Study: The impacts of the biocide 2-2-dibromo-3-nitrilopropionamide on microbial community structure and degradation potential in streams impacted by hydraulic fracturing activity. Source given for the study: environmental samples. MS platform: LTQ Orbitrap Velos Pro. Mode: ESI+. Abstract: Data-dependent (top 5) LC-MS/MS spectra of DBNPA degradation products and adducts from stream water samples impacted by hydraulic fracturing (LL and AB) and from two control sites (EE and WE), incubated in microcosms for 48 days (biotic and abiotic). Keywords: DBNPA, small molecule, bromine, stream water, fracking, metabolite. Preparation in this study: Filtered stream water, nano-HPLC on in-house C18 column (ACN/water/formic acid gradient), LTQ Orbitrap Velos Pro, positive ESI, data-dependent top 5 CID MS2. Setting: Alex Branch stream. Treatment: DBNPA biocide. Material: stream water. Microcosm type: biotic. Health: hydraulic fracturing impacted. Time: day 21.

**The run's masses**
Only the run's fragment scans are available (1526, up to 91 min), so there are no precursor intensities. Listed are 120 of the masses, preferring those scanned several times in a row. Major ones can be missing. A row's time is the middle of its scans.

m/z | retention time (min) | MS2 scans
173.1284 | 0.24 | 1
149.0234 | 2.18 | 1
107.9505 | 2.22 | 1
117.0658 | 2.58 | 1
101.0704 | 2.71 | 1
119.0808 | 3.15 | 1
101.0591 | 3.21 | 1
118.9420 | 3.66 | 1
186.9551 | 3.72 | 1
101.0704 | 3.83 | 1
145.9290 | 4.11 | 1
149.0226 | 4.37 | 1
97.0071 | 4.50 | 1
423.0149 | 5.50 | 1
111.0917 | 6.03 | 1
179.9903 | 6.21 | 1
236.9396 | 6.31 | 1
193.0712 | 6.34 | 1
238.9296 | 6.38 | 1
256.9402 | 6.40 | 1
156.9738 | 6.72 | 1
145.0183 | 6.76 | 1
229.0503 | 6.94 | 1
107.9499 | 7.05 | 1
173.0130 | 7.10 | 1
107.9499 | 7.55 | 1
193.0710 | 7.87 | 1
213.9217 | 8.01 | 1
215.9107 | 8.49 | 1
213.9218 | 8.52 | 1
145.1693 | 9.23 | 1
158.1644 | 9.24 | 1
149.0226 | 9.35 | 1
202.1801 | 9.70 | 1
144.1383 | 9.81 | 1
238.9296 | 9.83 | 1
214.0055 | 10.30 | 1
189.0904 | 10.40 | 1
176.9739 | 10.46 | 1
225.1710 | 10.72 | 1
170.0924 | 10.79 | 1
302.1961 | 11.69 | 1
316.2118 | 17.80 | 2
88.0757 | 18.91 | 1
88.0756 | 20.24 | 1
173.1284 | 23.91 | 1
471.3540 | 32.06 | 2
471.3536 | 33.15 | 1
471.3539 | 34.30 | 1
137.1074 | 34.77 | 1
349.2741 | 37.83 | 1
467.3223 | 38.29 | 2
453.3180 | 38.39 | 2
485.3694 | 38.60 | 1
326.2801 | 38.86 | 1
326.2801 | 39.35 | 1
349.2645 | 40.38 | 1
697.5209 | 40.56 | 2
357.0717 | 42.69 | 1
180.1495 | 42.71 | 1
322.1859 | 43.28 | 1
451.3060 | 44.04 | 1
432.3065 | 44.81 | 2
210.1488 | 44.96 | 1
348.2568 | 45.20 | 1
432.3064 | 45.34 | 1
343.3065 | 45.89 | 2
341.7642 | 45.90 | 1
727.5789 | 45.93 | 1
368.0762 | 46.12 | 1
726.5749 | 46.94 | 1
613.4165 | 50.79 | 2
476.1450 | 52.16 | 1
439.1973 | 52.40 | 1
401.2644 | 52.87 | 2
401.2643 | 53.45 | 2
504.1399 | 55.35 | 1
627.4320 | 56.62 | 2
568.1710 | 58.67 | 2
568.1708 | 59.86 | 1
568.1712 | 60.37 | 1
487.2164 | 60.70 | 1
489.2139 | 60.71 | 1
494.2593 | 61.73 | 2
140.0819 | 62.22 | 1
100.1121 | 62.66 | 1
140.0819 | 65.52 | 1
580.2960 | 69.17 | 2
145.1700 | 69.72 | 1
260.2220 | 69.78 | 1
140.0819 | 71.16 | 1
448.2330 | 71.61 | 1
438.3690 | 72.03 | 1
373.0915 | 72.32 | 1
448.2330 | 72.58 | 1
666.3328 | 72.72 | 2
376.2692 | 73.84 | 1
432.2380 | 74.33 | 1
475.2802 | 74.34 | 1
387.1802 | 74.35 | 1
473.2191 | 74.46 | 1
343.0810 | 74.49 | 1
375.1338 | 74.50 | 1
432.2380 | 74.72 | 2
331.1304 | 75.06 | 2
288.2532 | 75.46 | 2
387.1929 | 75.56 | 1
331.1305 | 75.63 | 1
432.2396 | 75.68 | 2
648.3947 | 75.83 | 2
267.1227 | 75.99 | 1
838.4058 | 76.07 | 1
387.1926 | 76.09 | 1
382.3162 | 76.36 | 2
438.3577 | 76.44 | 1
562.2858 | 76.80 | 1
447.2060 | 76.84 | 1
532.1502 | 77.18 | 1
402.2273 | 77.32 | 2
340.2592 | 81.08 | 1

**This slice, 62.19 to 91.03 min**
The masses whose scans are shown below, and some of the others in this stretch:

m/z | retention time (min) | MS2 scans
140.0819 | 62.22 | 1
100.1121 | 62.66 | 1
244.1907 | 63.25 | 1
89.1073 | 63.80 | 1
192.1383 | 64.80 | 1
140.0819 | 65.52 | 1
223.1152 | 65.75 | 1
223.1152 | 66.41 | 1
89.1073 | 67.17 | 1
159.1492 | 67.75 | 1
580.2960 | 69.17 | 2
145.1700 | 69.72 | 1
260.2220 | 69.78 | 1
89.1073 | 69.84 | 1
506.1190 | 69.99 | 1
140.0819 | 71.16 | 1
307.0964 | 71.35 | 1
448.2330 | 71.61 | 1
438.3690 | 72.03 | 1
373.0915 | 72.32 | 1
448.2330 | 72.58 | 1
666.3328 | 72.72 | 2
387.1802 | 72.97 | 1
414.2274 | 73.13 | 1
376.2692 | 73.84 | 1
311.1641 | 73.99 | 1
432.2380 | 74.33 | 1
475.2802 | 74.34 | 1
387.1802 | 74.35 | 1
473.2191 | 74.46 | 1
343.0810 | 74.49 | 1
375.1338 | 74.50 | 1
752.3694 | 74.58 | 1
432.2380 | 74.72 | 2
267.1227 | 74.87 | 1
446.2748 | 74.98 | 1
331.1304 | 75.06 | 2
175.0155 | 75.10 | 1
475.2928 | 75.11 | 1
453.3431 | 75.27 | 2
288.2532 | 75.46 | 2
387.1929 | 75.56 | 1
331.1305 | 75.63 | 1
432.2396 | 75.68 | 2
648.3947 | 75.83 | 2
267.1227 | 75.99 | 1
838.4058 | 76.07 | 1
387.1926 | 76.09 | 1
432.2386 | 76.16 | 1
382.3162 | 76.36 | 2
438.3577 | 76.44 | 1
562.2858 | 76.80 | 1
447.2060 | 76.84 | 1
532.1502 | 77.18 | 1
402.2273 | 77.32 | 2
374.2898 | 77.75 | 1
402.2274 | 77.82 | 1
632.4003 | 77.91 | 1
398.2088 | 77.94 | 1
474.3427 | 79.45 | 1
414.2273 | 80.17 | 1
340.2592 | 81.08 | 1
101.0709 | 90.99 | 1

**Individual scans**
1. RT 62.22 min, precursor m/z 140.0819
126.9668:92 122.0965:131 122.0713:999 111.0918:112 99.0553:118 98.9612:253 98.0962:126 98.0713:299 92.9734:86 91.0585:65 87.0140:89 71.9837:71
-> Ion C6H10N3O+, likely [M+H]+ of C6H9N3O; structure open. (p = 0.91). Class: Organonitrogen compounds. This scan alone may not settle the call.
Peak assignments:
m/z 98.0713 C4H8N3+
m/z 99.0553 C4H7N2O+
m/z 122.0713 C6H8N3+
Ranked candidates for C6H9N3O [M+H]+:
0.06 N-(1-methylpyrazol-4-yl)acetamide, CC(=O)Nc1cnn(C)c1
0.05 N-(2-methyl-1H-imidazol-5-yl)acetamide, CC(=O)Nc1cnc(C)[nH]1
0.89 not listed

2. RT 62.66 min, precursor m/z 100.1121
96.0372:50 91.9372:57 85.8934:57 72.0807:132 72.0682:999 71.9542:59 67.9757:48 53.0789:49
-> Ion C6H14N+, likely [M+H]+ of C6H13N; structure open. Some main peaks are unassigned, so the spectrum may be mixed.

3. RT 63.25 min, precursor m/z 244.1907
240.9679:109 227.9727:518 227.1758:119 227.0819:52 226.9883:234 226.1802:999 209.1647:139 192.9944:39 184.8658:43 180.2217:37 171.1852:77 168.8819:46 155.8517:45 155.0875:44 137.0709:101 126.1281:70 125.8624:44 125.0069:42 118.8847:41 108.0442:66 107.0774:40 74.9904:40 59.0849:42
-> Ion formula C13H26NO3+; adduct and structure open. Some main peaks are unassigned, so the spectrum may be mixed.

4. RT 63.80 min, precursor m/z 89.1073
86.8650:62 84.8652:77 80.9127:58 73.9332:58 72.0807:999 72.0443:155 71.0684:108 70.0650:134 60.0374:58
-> Ion C4H13N2+, likely [M+H]+ of C4H12N2; structure open. (p = 0.96). Class: Organonitrogen compounds.
Peak assignments:
m/z 72.0807 C4H10N+

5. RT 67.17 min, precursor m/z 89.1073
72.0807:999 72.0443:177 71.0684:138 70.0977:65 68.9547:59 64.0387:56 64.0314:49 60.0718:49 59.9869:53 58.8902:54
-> Tentatively Putrescine, NCCCCN (C4H12N2, [M+H]+). The call may need more than this one scan. (p = 0.64).
Peak assignments:
m/z 72.0807 C4H10N+
Ranked candidates for C4H12N2 [M+H]+:
0.64 Putrescine, NCCCCN
0.36 not listed

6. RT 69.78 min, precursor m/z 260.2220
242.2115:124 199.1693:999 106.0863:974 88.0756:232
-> [M+H]+ of C14H29NO3; a weak lead is N,N-bis(2-hydroxyethyl)decanamide, CCCCCCCCCC(=O)N(CCO)CCO or something close to it. (p = 0.52). Class: Fatty Acyls.
Peak assignments:
m/z 88.0756 C4H10NO+
m/z 106.0863 C4H12NO2+
m/z 199.1693 C12H23O2+
m/z 242.2115 C14H28NO2+
Ranked candidates for C14H29NO3 [M+H]+:
0.45 N,N-bis(2-hydroxyethyl)decanamide, CCCCCCCCCC(=O)N(CCO)CCO
0.55 not listed

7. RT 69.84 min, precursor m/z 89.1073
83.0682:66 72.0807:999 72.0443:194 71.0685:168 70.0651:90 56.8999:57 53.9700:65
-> Ion formula probably C4H13N2+. The call may need more than this one scan. (p = 0.84).
Peak assignments:
m/z 72.0807 C4H10N+

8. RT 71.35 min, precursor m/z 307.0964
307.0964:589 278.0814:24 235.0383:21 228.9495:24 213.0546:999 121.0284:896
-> Ion C19H15O4+, likely [M+H]+ of C19H14O4; structure open. (p = 0.97).
Peak assignments:
m/z 121.0284 C7H5O2+
m/z 213.0546 C13H9O3+
m/z 307.0964 precursor

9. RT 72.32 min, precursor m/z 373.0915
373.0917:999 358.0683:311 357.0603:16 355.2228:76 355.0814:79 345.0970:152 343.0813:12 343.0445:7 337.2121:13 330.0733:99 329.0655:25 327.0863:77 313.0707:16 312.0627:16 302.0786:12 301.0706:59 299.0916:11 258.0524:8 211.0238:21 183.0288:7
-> Ion C19H17O8+, likely [M+H]+ of C19H16O8; structure open. (p = 0.92).
Peak assignments:
m/z 211.0238 C9H7O6+
m/z 301.0706 C16H13O6+
m/z 313.0707 C17H13O6+
m/z 327.0863 C18H15O6+
m/z 329.0655 C17H13O7+
m/z 330.0733 C17H14O7+•
m/z 343.0813 C18H15O7+
m/z 345.0970 C18H17O7+
m/z 355.0814 C19H15O7+
m/z 357.0603 C18H13O8+
m/z 358.0683 C18H14O8+•
m/z 373.0917 precursor
Ranked candidates for C19H16O8 [M+H]+:
0.16 COc1c(O)c(C)c(-c2cc3c(C=O)c(C)c(O)c(O)c3o2)c(C=O)c1O
0.84 not listed

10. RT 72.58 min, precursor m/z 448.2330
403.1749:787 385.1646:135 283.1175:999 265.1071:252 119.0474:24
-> Neutral losses: C2H7N to 403.1749. Candidate ion formulas, none certain: C24H34NO7+, score 0.59. Assuming C24H34NO7+: fragment formulas: 403.1749 C22H27O7+, 385.1646 C22H25O6+, 283.1175 C14H19O6+, 265.1071 C14H17O5+. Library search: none.

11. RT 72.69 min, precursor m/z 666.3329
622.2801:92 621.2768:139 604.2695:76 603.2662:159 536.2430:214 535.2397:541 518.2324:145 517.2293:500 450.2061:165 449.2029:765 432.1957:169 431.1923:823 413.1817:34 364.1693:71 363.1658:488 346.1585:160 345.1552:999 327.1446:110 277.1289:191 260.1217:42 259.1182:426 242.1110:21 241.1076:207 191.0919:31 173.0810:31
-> Ion C30H52NO15+, likely [M+NH4]+ of C30H48O15; structure open. (p = 0.91). Class: Carboxylic acids and derivatives.
Peak assignments:
m/z 241.1076 C12H17O5+
m/z 259.1182 C12H19O6+
m/z 277.1289 C12H21O7+
m/z 327.1446 C16H23O7+
m/z 345.1552 C16H25O8+
m/z 363.1658 C16H27O9+
m/z 431.1923 C20H31O10+
m/z 449.2029 C20H33O11+
m/z 517.2293 C24H37O12+
m/z 535.2397 C24H39O13+
m/z 603.2662 C28H43O14+
m/z 621.2768 C28H45O15+
Ranked candidates for C30H48O15 [M+NH4]+:
0.17 CCOC(=O)CC(C)OC(=O)CC(C)OC(=O)CC(C)OC(=O)CC(C)OC(=O)CC(C)OC(=O)CC(C)OC(=O)CC(C)O (in silico)
0.83 not listed

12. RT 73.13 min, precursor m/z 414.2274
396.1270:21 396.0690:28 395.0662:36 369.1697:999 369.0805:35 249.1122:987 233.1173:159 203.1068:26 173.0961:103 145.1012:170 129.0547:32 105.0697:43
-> Neutral losses: C2H7N to 369.1697. Candidate ion formulas, none certain: C24H32NO5+, score 0.64. Assuming C24H32NO5+: fragment formulas: 369.1697 C22H25O5+, 249.1122 C14H17O4+, 233.1173 C14H17O3+, 173.0961 C12H13O+, 145.1012 C11H13+, 105.0697 C8H9+. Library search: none.

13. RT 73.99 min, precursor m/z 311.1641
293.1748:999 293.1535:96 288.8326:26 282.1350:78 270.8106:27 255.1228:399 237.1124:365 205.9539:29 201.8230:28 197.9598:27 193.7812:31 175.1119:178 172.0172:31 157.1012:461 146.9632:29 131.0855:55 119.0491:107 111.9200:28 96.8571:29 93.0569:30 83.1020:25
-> Fragments with one fitting formula: 157.1012 C12H13+, 131.0855 C10H11+. Formula: undetermined. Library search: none.

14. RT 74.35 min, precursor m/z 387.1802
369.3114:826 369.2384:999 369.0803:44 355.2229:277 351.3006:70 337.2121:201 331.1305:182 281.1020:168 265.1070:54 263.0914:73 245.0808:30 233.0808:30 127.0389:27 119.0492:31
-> Ion formula probably C22H27O6+. The call may need more than this one scan. Some main peaks are unassigned, so the spectrum may be mixed.

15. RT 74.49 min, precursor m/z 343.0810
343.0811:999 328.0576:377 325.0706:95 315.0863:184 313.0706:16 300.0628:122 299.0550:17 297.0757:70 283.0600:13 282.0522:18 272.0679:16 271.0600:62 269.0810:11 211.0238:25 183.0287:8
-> Ion formula C18H15O7+; adduct and structure open. (p = 1.00).
Peak assignments:
m/z 211.0238 C9H7O6+
m/z 271.0600 C15H11O5+
m/z 297.0757 C17H13O5+
m/z 299.0550 C16H11O6+
m/z 300.0628 C16H12O6+•
m/z 313.0706 C17H13O6+
m/z 315.0863 C17H15O6+
m/z 325.0706 C18H13O6+
m/z 328.0576 C17H12O7+•
m/z 343.0811 precursor

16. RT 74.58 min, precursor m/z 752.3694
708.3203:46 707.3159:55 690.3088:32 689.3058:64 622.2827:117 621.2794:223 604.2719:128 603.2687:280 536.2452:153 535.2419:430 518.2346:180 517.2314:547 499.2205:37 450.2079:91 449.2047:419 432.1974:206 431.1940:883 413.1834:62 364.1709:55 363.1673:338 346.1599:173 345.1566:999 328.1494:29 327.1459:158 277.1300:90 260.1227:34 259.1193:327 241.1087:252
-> Ion formula C34H58NO17+; adduct and structure open. (p = 0.93). Class: Carboxylic acids and derivatives.
Peak assignments:
m/z 241.1087 C12H17O5+
m/z 259.1193 C12H19O6+
m/z 277.1300 C12H21O7+
m/z 431.1940 C20H31O10+
m/z 449.2047 C20H33O11+
m/z 517.2314 C24H37O12+
m/z 535.2419 C24H39O13+
m/z 689.3058 C32H49O16+
m/z 707.3159 C32H51O17+

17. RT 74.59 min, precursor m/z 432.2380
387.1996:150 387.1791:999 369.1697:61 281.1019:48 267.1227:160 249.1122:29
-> Neutral losses: C2H7N to 387.1791. Candidate ion formulas, none certain: C24H34NO6+, score 0.50. Assuming C24H34NO6+: assigned product ions: 387.1791 C22H27O6+, 369.1697 C22H25O5+, 281.1019 C14H17O6+, 267.1227 C14H19O5+. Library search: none.

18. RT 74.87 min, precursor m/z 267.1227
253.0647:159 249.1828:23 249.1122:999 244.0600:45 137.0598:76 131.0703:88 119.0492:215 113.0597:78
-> Ion formula C14H19O5+; adduct and structure open. (p = 0.98).
Peak assignments:
m/z 113.0597 C6H9O2+
m/z 119.0492 C8H7O+
m/z 131.0703 C6H11O3+
m/z 137.0598 C8H9O2+
m/z 249.1122 C14H17O4+

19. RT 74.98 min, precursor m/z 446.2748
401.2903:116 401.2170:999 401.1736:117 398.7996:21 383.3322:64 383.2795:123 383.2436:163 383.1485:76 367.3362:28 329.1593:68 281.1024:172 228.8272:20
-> Neutral losses: C2H7N to 401.2170. Candidate ion formulas, none certain: C22H40NO8+, score 0.08. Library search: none.

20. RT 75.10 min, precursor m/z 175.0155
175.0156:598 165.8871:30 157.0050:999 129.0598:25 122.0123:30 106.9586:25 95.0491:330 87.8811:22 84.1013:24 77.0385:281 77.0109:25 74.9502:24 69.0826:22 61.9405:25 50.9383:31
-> Neutral losses: H2O to 157.0050, HPO3 to 95.0491, H3PO4 to 77.0385. Candidate ion formulas, none certain: C6H8O4P+, score 0.57; C7H8ClO3+, score 0.41. Top candidate: [M+H]+ of C6H7O4P. Assuming C6H8O4P+: peaks explained: 157.0050 C6H6O3P+, 95.0491 C6H7O+, 77.0385 C6H5+. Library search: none.

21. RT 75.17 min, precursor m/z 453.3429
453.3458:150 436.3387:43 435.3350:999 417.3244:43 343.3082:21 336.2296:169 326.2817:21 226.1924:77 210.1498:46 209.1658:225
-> Tentatively O=C1CCCCC(=O)NCCCCCCNC(=O)CCCCC(=O)NCCCCCCN1 (C24H44N4O4, [M+H]+). (p = 0.65). Class: Lactams.
Peak assignments:
m/z 209.1658 C12H21N2O+
m/z 210.1498 C12H20NO2+
m/z 226.1924 C12H24N3O+
m/z 417.3244 C24H41N4O2+
m/z 435.3350 C24H43N4O3+
m/z 453.3458 precursor
Ranked candidates for C24H44N4O4 [M+H]+:
0.65 O=C1CCCCC(=O)NCCCCCCNC(=O)CCCCC(=O)NCCCCCCN1
0.08 O=C1CCCCCNC(=O)CCCCCNC(=O)CCCCCNC(=O)CCCCCN1
0.27 not listed

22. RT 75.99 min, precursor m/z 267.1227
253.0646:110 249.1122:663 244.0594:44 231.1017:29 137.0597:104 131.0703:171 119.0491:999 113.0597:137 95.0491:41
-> Ion C14H19O5+, likely [M+H]+ of C14H18O5; structure open. (p = 0.97).
Peak assignments:
m/z 95.0491 C6H7O+
m/z 113.0597 C6H9O2+
m/z 119.0491 C8H7O+
m/z 131.0703 C6H11O3+
m/z 137.0597 C8H9O2+
m/z 249.1122 C14H17O4+

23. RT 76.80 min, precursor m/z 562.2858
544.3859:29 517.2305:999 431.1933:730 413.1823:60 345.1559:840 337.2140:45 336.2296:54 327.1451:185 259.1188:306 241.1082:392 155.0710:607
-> Neutral losses: C2H7N to 517.2305. Fragments with one fitting formula: 155.0710 C8H11O3+. Candidate ion formulas, none certain: C26H44NO12+, score 0.45. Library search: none.

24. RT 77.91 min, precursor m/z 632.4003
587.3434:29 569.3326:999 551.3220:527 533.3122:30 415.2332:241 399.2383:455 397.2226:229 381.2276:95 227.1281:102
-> Candidate ion formulas, none certain: C32H58NO11+, score 0.24. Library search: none.

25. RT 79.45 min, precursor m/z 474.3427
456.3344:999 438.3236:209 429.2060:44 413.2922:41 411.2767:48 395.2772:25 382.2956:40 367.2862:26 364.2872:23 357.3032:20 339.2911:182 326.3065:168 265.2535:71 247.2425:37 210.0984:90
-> Level 4: C25H47NO7 | [M+H]+.
Peak assignments:
m/z 210.0984 C7H16NO6+
m/z 265.2535 C18H33O+
m/z 326.3065 C20H40NO2+
m/z 339.2911 C21H39O3+
m/z 411.2767 C23H39O6+
m/z 413.2922 C23H41O6+
m/z 438.3236 C25H44NO5+
m/z 456.3344 C25H46NO6+

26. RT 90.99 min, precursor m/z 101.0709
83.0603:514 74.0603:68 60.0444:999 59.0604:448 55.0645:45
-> Ion formula probably C4H9N2O+. (p = 0.87).
Peak assignments:
m/z 59.0604 C2H7N2+
m/z 60.0444 C2H6NO+
m/z 74.0603 C3H8NO+
m/z 83.0603 C4H7N2+

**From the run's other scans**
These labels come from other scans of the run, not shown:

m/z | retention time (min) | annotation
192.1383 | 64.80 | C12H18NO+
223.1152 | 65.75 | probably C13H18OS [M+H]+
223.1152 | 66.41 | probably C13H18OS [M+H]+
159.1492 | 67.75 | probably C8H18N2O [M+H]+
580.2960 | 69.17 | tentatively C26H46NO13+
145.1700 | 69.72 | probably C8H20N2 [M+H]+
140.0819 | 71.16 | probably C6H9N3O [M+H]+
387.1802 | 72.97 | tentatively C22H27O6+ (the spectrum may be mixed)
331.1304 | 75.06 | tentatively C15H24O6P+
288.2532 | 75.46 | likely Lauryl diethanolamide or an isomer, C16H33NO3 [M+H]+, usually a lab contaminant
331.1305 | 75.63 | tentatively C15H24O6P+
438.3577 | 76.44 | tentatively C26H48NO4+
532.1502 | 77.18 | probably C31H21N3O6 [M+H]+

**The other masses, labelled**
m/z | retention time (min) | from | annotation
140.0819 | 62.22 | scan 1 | probably C6H9N3O [M+H]+
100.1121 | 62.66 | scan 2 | probably C6H13N [M+H]+ (the spectrum may be mixed)
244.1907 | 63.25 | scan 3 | probably C13H26NO3+ (the spectrum may be mixed)
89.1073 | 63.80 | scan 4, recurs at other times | probably C4H12N2 [M+H]+ (perhaps background, or a peak's tail)
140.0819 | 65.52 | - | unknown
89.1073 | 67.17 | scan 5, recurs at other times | tentatively Putrescine, C4H12N2 [M+H]+ (perhaps background, or a peak's tail)
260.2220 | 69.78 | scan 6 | tentatively N,N-bis(2-hydroxyethyl)decanamide or an isomer, C14H29NO3 [M+H]+, usually a lab contaminant
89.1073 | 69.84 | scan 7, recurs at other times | tentatively C4H13N2+ (perhaps background, or a peak's tail)
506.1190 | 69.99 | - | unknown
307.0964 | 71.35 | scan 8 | probably C19H14O4 [M+H]+
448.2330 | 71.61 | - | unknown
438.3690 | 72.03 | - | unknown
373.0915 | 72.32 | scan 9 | probably C19H16O8 [M+H]+
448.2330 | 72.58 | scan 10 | unknown
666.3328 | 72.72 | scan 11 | probably C30H48O15 [M+NH4]+
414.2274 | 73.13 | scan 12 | unknown
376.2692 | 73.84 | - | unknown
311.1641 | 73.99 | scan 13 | unknown
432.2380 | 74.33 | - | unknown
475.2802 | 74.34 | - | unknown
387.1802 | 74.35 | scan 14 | tentatively C22H27O6+ (the spectrum may be mixed)
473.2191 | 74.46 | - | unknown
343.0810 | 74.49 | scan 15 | C18H15O7+
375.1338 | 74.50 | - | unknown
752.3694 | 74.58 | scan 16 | C34H58NO17+
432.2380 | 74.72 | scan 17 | unknown
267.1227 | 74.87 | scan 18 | C14H19O5+
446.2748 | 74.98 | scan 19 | unknown
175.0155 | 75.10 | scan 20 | unknown
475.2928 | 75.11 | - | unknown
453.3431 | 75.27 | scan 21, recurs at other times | tentatively O=C1CCCCC(=O)NCCCCCCNC(=O)CCCCC(=O)NCCCCCCN1, C24H44N4O4 [M+H]+, usually a lab contaminant (perhaps background, or a peak's tail)
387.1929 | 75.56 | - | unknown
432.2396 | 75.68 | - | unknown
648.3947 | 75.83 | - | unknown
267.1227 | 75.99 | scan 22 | probably C14H18O5 [M+H]+
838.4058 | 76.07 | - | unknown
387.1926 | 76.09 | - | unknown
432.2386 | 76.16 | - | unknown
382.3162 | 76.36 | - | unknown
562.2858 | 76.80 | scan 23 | unknown
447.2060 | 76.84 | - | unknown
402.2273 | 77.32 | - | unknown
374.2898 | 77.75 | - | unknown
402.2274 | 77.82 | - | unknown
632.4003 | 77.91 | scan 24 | unknown
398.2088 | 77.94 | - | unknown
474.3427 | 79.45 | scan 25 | probably C25H47NO7 [M+H]+
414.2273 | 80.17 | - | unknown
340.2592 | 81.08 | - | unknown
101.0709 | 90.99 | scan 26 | tentatively C4H9N2O+